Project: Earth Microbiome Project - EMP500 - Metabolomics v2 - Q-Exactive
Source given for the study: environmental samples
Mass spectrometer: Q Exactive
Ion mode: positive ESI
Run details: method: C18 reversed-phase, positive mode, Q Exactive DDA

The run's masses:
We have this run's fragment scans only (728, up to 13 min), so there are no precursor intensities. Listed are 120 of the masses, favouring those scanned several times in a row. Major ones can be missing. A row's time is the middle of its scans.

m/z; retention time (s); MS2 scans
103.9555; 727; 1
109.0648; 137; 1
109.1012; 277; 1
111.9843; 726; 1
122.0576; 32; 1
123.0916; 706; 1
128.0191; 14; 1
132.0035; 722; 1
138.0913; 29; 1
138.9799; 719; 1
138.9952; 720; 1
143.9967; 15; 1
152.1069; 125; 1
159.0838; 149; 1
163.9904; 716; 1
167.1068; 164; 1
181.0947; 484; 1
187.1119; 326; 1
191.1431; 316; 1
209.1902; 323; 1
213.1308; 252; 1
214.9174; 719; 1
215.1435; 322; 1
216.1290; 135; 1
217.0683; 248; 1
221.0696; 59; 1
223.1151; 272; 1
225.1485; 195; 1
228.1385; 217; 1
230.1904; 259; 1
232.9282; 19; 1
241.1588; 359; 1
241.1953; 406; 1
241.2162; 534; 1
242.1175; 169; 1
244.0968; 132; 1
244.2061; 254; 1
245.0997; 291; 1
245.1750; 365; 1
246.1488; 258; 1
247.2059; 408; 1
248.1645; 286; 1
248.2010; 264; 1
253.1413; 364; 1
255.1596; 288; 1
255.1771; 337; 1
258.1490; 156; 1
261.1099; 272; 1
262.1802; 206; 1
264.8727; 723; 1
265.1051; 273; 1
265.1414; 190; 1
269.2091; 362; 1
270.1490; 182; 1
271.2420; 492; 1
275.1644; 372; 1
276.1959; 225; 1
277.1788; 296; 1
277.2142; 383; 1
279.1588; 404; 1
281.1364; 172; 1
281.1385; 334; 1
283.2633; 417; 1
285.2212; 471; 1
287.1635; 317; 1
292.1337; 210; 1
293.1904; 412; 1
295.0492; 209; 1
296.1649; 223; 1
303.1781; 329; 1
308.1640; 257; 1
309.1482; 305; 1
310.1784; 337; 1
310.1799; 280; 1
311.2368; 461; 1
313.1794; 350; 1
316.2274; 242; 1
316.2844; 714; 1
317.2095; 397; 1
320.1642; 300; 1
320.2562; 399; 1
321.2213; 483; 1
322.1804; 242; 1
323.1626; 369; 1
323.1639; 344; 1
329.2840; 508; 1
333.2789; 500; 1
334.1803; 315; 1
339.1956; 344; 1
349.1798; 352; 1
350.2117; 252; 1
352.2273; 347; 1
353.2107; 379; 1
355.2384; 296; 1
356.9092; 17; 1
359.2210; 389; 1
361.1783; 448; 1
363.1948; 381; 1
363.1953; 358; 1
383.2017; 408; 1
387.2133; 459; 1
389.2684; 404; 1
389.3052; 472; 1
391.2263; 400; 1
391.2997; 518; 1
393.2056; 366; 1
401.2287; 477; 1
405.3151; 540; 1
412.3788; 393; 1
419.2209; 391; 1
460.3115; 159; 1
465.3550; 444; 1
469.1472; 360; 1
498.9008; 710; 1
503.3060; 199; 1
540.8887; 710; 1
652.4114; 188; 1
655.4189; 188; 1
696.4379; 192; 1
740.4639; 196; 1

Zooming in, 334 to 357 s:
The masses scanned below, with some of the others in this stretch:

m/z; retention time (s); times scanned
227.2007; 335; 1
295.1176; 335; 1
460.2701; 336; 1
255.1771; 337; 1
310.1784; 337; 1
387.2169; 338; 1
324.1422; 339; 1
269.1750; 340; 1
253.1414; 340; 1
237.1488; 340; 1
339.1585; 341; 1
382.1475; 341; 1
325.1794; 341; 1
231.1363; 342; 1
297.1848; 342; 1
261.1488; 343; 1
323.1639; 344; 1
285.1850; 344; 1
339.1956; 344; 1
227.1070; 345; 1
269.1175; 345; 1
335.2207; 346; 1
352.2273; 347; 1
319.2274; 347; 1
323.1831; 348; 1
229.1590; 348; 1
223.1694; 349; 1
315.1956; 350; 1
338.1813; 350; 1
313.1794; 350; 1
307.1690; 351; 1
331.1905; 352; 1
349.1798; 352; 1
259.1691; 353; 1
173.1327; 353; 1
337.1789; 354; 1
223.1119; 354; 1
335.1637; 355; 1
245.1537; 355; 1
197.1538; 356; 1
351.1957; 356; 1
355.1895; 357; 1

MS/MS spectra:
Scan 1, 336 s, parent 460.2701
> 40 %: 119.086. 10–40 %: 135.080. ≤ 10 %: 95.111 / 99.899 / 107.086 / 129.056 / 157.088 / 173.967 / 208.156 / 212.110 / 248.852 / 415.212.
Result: Low-mass fragments fit 135.080 C9H11O+, 119.086 C9H11+. Formula: undetermined. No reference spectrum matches.

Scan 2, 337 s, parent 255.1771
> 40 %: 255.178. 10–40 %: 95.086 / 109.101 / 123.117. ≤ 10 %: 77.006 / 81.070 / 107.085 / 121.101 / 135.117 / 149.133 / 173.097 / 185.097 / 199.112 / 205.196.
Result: Ion formula probably C15H27OS+.
Assigned peaks: 77.006: C2H5OS+; 81.070: C6H9+; 95.086: C7H11+; 107.085: C8H11+; 109.101: C8H13+; 121.101: C9H13+; 123.117: C9H15+; 135.117: C10H15+; 149.133: C11H17+; 205.196: C15H25+ (H2OS lost); 255.178: precursor

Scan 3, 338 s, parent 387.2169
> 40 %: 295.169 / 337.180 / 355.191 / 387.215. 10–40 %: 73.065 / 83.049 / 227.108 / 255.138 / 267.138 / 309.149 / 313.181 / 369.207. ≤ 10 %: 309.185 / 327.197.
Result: The ion is C23H31O5+.
Assigned peaks: 73.065: C4H9O+; 83.049: C5H7O+; 227.108: C15H15O2+; 255.138: C17H19O2+; 267.138: C18H19O2+; 295.169: C20H23O2+ (C3H8O3 lost); 309.149: C20H21O3+; 309.185: C21H25O2+ (C2H6O3 lost); 313.181: C20H25O3+ (C3H6O2 lost); 327.197: C21H27O3+ (C2H4O2 lost); 337.180: C22H25O3+; 355.191: C22H27O4+ (CH4O lost); 369.207: C23H29O4+ (H2O lost); 387.215: precursor

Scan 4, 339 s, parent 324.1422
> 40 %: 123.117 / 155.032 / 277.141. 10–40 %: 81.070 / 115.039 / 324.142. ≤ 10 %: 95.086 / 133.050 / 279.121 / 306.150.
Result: Likely formula C14H23NO6 ([M+Na]+, ion C14H23NNaO6+).
Assigned peaks: 81.070: C6H9+; 115.039: C5H7O3+; 123.117: C9H15+; 133.050: C5H9O4+; 155.032: C5H8NaO4+; 279.121: C13H20NaO5+ (CH3NO lost); 324.142: precursor

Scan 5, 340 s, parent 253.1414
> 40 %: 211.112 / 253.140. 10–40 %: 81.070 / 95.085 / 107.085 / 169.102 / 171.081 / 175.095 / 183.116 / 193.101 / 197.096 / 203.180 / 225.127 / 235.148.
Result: Ion formula probably C12H22NaO4+. This ion alone may not settle the call.

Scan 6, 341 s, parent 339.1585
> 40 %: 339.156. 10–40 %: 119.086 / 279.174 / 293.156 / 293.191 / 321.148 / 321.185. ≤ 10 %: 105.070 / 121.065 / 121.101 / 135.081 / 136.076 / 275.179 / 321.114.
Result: Losses from the precursor: H2O to 321.148. Low-mass fragments fit 136.076 C8H10NO+, 135.081 C9H11O+, 121.101 C9H13+, 121.065 C8H9O+, 119.086 C9H11+, 105.070 C8H9+. Possible markers: 136.076 (tyrosine immonium). Formula: undetermined. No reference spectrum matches.

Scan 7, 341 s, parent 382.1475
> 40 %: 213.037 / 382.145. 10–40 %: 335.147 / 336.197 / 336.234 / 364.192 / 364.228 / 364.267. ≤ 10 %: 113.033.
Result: Formula candidates: C22H24NO3S+ 0.14. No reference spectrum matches.

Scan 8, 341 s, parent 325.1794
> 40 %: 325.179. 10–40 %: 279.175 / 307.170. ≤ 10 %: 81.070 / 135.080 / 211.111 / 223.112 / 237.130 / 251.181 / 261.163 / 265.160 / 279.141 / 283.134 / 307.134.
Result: The ion is C21H25O3+.
Assigned peaks: 81.070: C6H9+; 135.080: C9H11O+; 211.111: C15H15O+; 223.112: C16H15O+; 261.163: C20H21+ (CH2O2 + H2O lost); 265.160: C19H21O+ (C2H4O2 lost); 279.175: C20H23O+ (CH2O2 lost); 307.170: C21H23O2+ (H2O lost); 325.179: precursor

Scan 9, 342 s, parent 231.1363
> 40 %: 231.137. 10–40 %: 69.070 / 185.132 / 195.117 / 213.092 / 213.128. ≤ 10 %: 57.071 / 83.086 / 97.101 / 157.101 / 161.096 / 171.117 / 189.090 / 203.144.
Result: The ion is C15H19O2+.
Assigned peaks: 57.071: C4H9+; 69.070: C5H9+; 83.086: C6H11+; 97.101: C7H13+; 157.101: C12H13+ (C3H6O2 lost); 161.096: C11H13O+ (C4H6O lost); 171.117: C13H15+ (C2H4O2 lost); 185.132: C14H17+ (CH2O2 lost); 195.117: C15H15+ (2 H2O lost); 203.144: C14H19O+ (CO lost); 213.128: C15H17O+ (H2O lost); 231.137: precursor

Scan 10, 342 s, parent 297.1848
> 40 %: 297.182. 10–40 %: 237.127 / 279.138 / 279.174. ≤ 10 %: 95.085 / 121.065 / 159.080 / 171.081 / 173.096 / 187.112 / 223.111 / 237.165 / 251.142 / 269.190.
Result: Losses from the precursor: H2O to 279.174, CO to 269.190, C2H6O to 251.142, C2H4O2 to 237.165. Low-mass fragments fit 121.065 C8H9O+, 95.085 C7H11+. Formula: undetermined. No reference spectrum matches.

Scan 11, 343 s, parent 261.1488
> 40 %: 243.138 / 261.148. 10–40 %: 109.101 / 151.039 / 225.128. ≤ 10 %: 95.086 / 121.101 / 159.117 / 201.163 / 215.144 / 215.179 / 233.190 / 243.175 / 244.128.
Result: The ion is C16H21O3+.
Assigned peaks: 95.086: C7H11+; 109.101: C8H13+; 121.101: C9H13+; 151.039: C8H7O3+; 159.117: C12H15+; 215.144: C15H19O+ (CH2O2 lost); 225.128: C16H17O+ (2 H2O lost); 243.138: C16H19O2+ (H2O lost); 261.148: precursor

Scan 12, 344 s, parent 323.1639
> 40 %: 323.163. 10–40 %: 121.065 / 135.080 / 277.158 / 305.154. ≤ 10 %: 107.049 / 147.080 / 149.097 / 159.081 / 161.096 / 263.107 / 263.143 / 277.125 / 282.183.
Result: The ion is C21H23O3+.
Assigned peaks: 107.049: C7H7O+; 121.065: C8H9O+; 135.080: C9H11O+; 147.080: C10H11O+; 149.097: C10H13O+; 159.081: C11H11O+; 161.096: C11H13O+; 263.107: C18H15O2+ (C3H8O lost); 263.143: C19H19O+ (C2H4O2 lost); 277.158: C20H21O+ (CH2O2 lost); 305.154: C21H21O2+ (H2O lost); 323.163: precursor

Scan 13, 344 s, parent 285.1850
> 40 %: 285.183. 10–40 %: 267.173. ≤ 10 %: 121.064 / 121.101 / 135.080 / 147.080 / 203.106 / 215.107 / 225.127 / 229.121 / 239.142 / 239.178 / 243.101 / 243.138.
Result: Losses from the precursor: C3H6 to 243.138, C2H6O to 239.142. Low-mass fragments fit 121.101 C9H13+. Formula: undetermined. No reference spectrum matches.

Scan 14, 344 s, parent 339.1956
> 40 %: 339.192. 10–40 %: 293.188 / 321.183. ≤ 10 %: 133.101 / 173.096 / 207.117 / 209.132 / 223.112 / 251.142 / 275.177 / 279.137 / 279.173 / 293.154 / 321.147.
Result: Losses from the precursor: C2H6O to 293.154. Low-mass fragments fit 133.101 C10H13+. Formula: undetermined. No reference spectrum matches.

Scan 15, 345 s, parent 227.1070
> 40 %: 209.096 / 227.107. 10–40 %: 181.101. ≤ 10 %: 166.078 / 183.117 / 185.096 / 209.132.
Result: The ion is C15H15O2+.
Assigned peaks: 181.101: C14H13+ (CH2O2 lost); 183.117: C14H15+ (CO2 lost); 209.096: C15H13O+ (H2O lost); 227.107: precursor

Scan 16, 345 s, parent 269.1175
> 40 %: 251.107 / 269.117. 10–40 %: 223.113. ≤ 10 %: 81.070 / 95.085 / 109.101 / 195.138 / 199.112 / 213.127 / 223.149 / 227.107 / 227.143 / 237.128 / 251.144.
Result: The ion is C17H17O3+.
Assigned peaks: 81.070: C6H9+; 95.085: C7H11+; 199.112: C14H15O+ (C3H2O2 lost); 213.127: C15H17O+ (C2O2 lost); 227.107: C15H15O2+ (C2H2O lost); 251.107: C17H15O2+ (H2O lost); 269.117: precursor

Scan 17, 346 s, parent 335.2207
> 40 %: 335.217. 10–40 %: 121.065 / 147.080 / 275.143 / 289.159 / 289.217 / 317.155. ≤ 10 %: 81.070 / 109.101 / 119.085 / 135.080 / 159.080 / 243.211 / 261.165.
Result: Low-mass fragments fit 135.080 C9H11O+, 121.065 C8H9O+, 119.085 C9H11+, 109.101 C8H13+, 81.070 C6H9+. Formula: undetermined. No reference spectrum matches.

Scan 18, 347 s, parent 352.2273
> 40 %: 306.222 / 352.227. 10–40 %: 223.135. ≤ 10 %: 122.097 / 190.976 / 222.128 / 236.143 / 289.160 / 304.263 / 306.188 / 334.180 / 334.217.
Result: Ion formula probably C23H30NO2+.
Assigned peaks: 122.097: C8H12N+; 222.128: C16H16N+; 223.135: C16H17N+•; 236.143: C17H18N+; 306.222: C22H28N+ (CH2O2 lost); 334.217: C23H28NO+ (H2O lost); 352.227: precursor

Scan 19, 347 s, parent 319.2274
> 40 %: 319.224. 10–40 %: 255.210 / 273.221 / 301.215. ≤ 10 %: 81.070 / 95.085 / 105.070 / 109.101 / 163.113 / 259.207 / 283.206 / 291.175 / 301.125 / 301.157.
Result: Losses from the precursor: 2 H2O to 283.206, CH2O2 to 273.221, C2H4O2 to 259.207. Formula candidates: C20H31O3+ 0.94. Under C20H31O3+: assigned ions: 301.215 C20H29O2+, 283.206 C20H27O+, 273.221 C19H29O+, 163.113 C11H15O+, 109.101 C8H13+, 105.070 C8H9+, 95.085 C7H11+, 81.070 C6H9+. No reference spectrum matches.

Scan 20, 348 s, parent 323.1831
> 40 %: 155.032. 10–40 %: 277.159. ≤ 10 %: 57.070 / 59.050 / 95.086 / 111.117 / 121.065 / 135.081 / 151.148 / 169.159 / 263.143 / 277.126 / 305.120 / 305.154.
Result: Ion formula probably C16H28NaO5+.
Assigned peaks: 57.070: C4H9+; 59.050: C3H7O+; 95.086: C7H11+; 111.117: C8H15+; 121.065: C8H9O+; 135.081: C9H11O+; 151.148: C11H19+; 155.032: C5H8NaO4+; 169.159: C11H21O+

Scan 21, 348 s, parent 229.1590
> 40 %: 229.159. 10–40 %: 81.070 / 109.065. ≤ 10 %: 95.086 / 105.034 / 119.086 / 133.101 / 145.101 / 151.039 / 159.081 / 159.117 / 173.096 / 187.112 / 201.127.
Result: The ion is C16H21O+.
Assigned peaks: 81.070: C6H9+; 95.086: C7H11+; 105.034: C7H5O+; 109.065: C7H9O+; 119.086: C9H11+; 133.101: C10H13+ (C6H8O lost); 145.101: C11H13+ (C5H8O lost); 159.081: C11H11O+ (C5H10 lost); 159.117: C12H15+ (C4H6O lost); 173.096: C12H13O+ (C4H8 lost); 187.112: C13H15O+ (C3H6 lost); 201.127: C14H17O+ (C2H4 lost); 229.159: precursor

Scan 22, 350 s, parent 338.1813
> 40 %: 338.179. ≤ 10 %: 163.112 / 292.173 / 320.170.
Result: Ion formula probably C14H28NO8+.
Possible structures for C14H27NO8 [M+H]+ (probability): 0.37 CC1CC(O)C(O)C(O)C1NC1CC(O)(CO)C(O)C(O)C1O; 0.63 not listed
Assigned peaks: 163.112: C11H15O+; 320.170: C14H26NO7+ (H2O lost); 338.179: precursor

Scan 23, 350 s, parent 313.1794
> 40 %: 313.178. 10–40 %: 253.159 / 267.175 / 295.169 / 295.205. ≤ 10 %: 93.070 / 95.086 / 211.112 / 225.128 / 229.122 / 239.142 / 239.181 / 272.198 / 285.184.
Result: Losses from the precursor: H2O to 295.169, CO to 285.184, CH2O2 to 267.175, C2H4O2 to 253.159. Low-mass fragments fit 95.086 C7H11+, 93.070 C7H9+. Formula: undetermined. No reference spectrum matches.

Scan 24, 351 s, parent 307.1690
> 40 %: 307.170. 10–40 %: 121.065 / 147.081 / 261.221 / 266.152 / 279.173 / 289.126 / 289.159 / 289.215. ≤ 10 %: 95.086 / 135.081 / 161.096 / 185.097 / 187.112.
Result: Ion formula probably C21H23O2+.
Assigned peaks: 95.086: C7H11+; 121.065: C8H9O+; 135.081: C9H11O+; 147.081: C10H11O+; 161.096: C11H13O+; 185.097: C13H13O+; 187.112: C13H15O+; 289.159: C21H21O+ (H2O lost); 307.170: precursor

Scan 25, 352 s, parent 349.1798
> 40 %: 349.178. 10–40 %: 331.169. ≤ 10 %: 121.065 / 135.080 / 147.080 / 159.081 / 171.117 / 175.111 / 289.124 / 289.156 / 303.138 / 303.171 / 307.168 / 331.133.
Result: Ion formula probably C23H25O3+.
Assigned peaks: 121.065: C8H9O+; 135.080: C9H11O+; 147.080: C10H11O+; 159.081: C11H11O+; 171.117: C13H15+; 175.111: C12H15O+; 303.138: C21H19O2+ (C2H6O lost); 307.168: C21H23O2+ (C2H2O lost); 331.169: C23H23O2+ (H2O lost); 349.178: precursor

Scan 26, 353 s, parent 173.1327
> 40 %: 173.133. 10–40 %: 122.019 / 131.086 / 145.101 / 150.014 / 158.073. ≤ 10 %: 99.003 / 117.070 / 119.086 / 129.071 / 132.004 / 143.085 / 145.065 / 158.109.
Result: The ion is C13H17+. A better scan would help confirm this.
Possible structures for C13H18O [M+H-H2O]+ (probability): 0.07 1,4,4-trimethyl-2,3-dihydronaphthalen-1-ol, CC1(C)CCC(C)(O)c2ccccc21; 0.04 2-(5,6,7,8-tetrahydronaphthalen-2-yl)propan-2-ol, CC(C)(O)c1ccc2c(c1)CCCC2; 0.03 2-(5,6,7,8-tetrahydronaphthalen-1-yl)propan-2-ol, CC(C)(O)c1cccc2c1CCCC2; 0.86 not listed
Assigned peaks: 117.070: C9H9+ (C4H8 lost); 119.086: C9H11+ (C4H6 lost); 129.071: C10H9+ (C3H8 lost); 131.086: C10H11+ (C3H6 lost); 143.085: C11H11+ (C2H6 lost); 145.101: C11H13+ (C2H4 lost); 158.109: C12H14+•; 173.133: precursor

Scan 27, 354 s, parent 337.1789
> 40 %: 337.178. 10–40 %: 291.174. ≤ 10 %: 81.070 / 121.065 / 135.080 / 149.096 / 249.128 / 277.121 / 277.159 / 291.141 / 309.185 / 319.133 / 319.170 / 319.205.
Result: Ion formula probably C20H26NaO3+. This ion alone may not settle the call.

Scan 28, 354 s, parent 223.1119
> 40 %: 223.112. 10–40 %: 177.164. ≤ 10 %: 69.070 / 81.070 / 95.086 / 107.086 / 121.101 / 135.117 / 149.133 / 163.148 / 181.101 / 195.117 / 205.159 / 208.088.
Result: Ion formula probably C16H15O+. This ion alone may not settle the call.

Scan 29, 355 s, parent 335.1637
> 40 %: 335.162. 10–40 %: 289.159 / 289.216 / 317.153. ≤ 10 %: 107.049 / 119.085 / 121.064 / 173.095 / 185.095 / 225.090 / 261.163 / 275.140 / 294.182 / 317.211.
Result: Ion formula probably C22H23O3+.
Assigned peaks: 107.049: C7H7O+; 119.085: C9H11+; 121.064: C8H9O+; 173.095: C12H13O+; 185.095: C13H13O+; 225.090: C15H13O2+; 289.159: C21H21O+ (CH2O2 lost); 317.153: C22H21O2+ (H2O lost); 335.162: precursor

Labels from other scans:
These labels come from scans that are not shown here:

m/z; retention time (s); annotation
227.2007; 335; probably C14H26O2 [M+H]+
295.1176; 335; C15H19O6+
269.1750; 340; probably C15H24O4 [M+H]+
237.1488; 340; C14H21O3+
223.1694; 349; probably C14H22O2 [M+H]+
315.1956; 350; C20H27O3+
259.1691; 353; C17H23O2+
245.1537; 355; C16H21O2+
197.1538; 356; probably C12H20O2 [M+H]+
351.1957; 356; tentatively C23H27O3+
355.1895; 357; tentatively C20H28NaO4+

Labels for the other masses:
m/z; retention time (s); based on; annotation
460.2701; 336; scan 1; unknown
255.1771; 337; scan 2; tentatively C15H27OS+
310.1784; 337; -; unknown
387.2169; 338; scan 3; C23H31O5+
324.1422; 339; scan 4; probably C14H23NO6 [M+Na]+
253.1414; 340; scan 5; tentatively C12H22NaO4+
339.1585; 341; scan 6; unknown
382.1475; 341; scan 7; unknown
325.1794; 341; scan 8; C21H25O3+
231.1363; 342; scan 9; C15H19O2+
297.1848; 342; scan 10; unknown
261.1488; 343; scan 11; C16H21O3+
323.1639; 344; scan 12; C21H23O3+
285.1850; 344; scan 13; unknown
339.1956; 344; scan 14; unknown
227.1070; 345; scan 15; C15H15O2+
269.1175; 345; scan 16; C17H17O3+
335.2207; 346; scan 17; unknown
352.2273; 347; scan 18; tentatively C23H30NO2+
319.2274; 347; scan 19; unknown
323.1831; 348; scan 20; tentatively C16H28NaO5+
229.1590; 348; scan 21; C16H21O+
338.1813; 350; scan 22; tentatively C14H28NO8+
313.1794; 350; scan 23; unknown
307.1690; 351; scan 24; tentatively C21H23O2+
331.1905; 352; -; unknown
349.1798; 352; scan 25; tentatively C23H25O3+
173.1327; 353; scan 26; probably C13H17+
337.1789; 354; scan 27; tentatively C20H26NaO3+
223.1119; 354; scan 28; tentatively C16H15O+
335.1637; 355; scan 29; tentatively C22H23O3+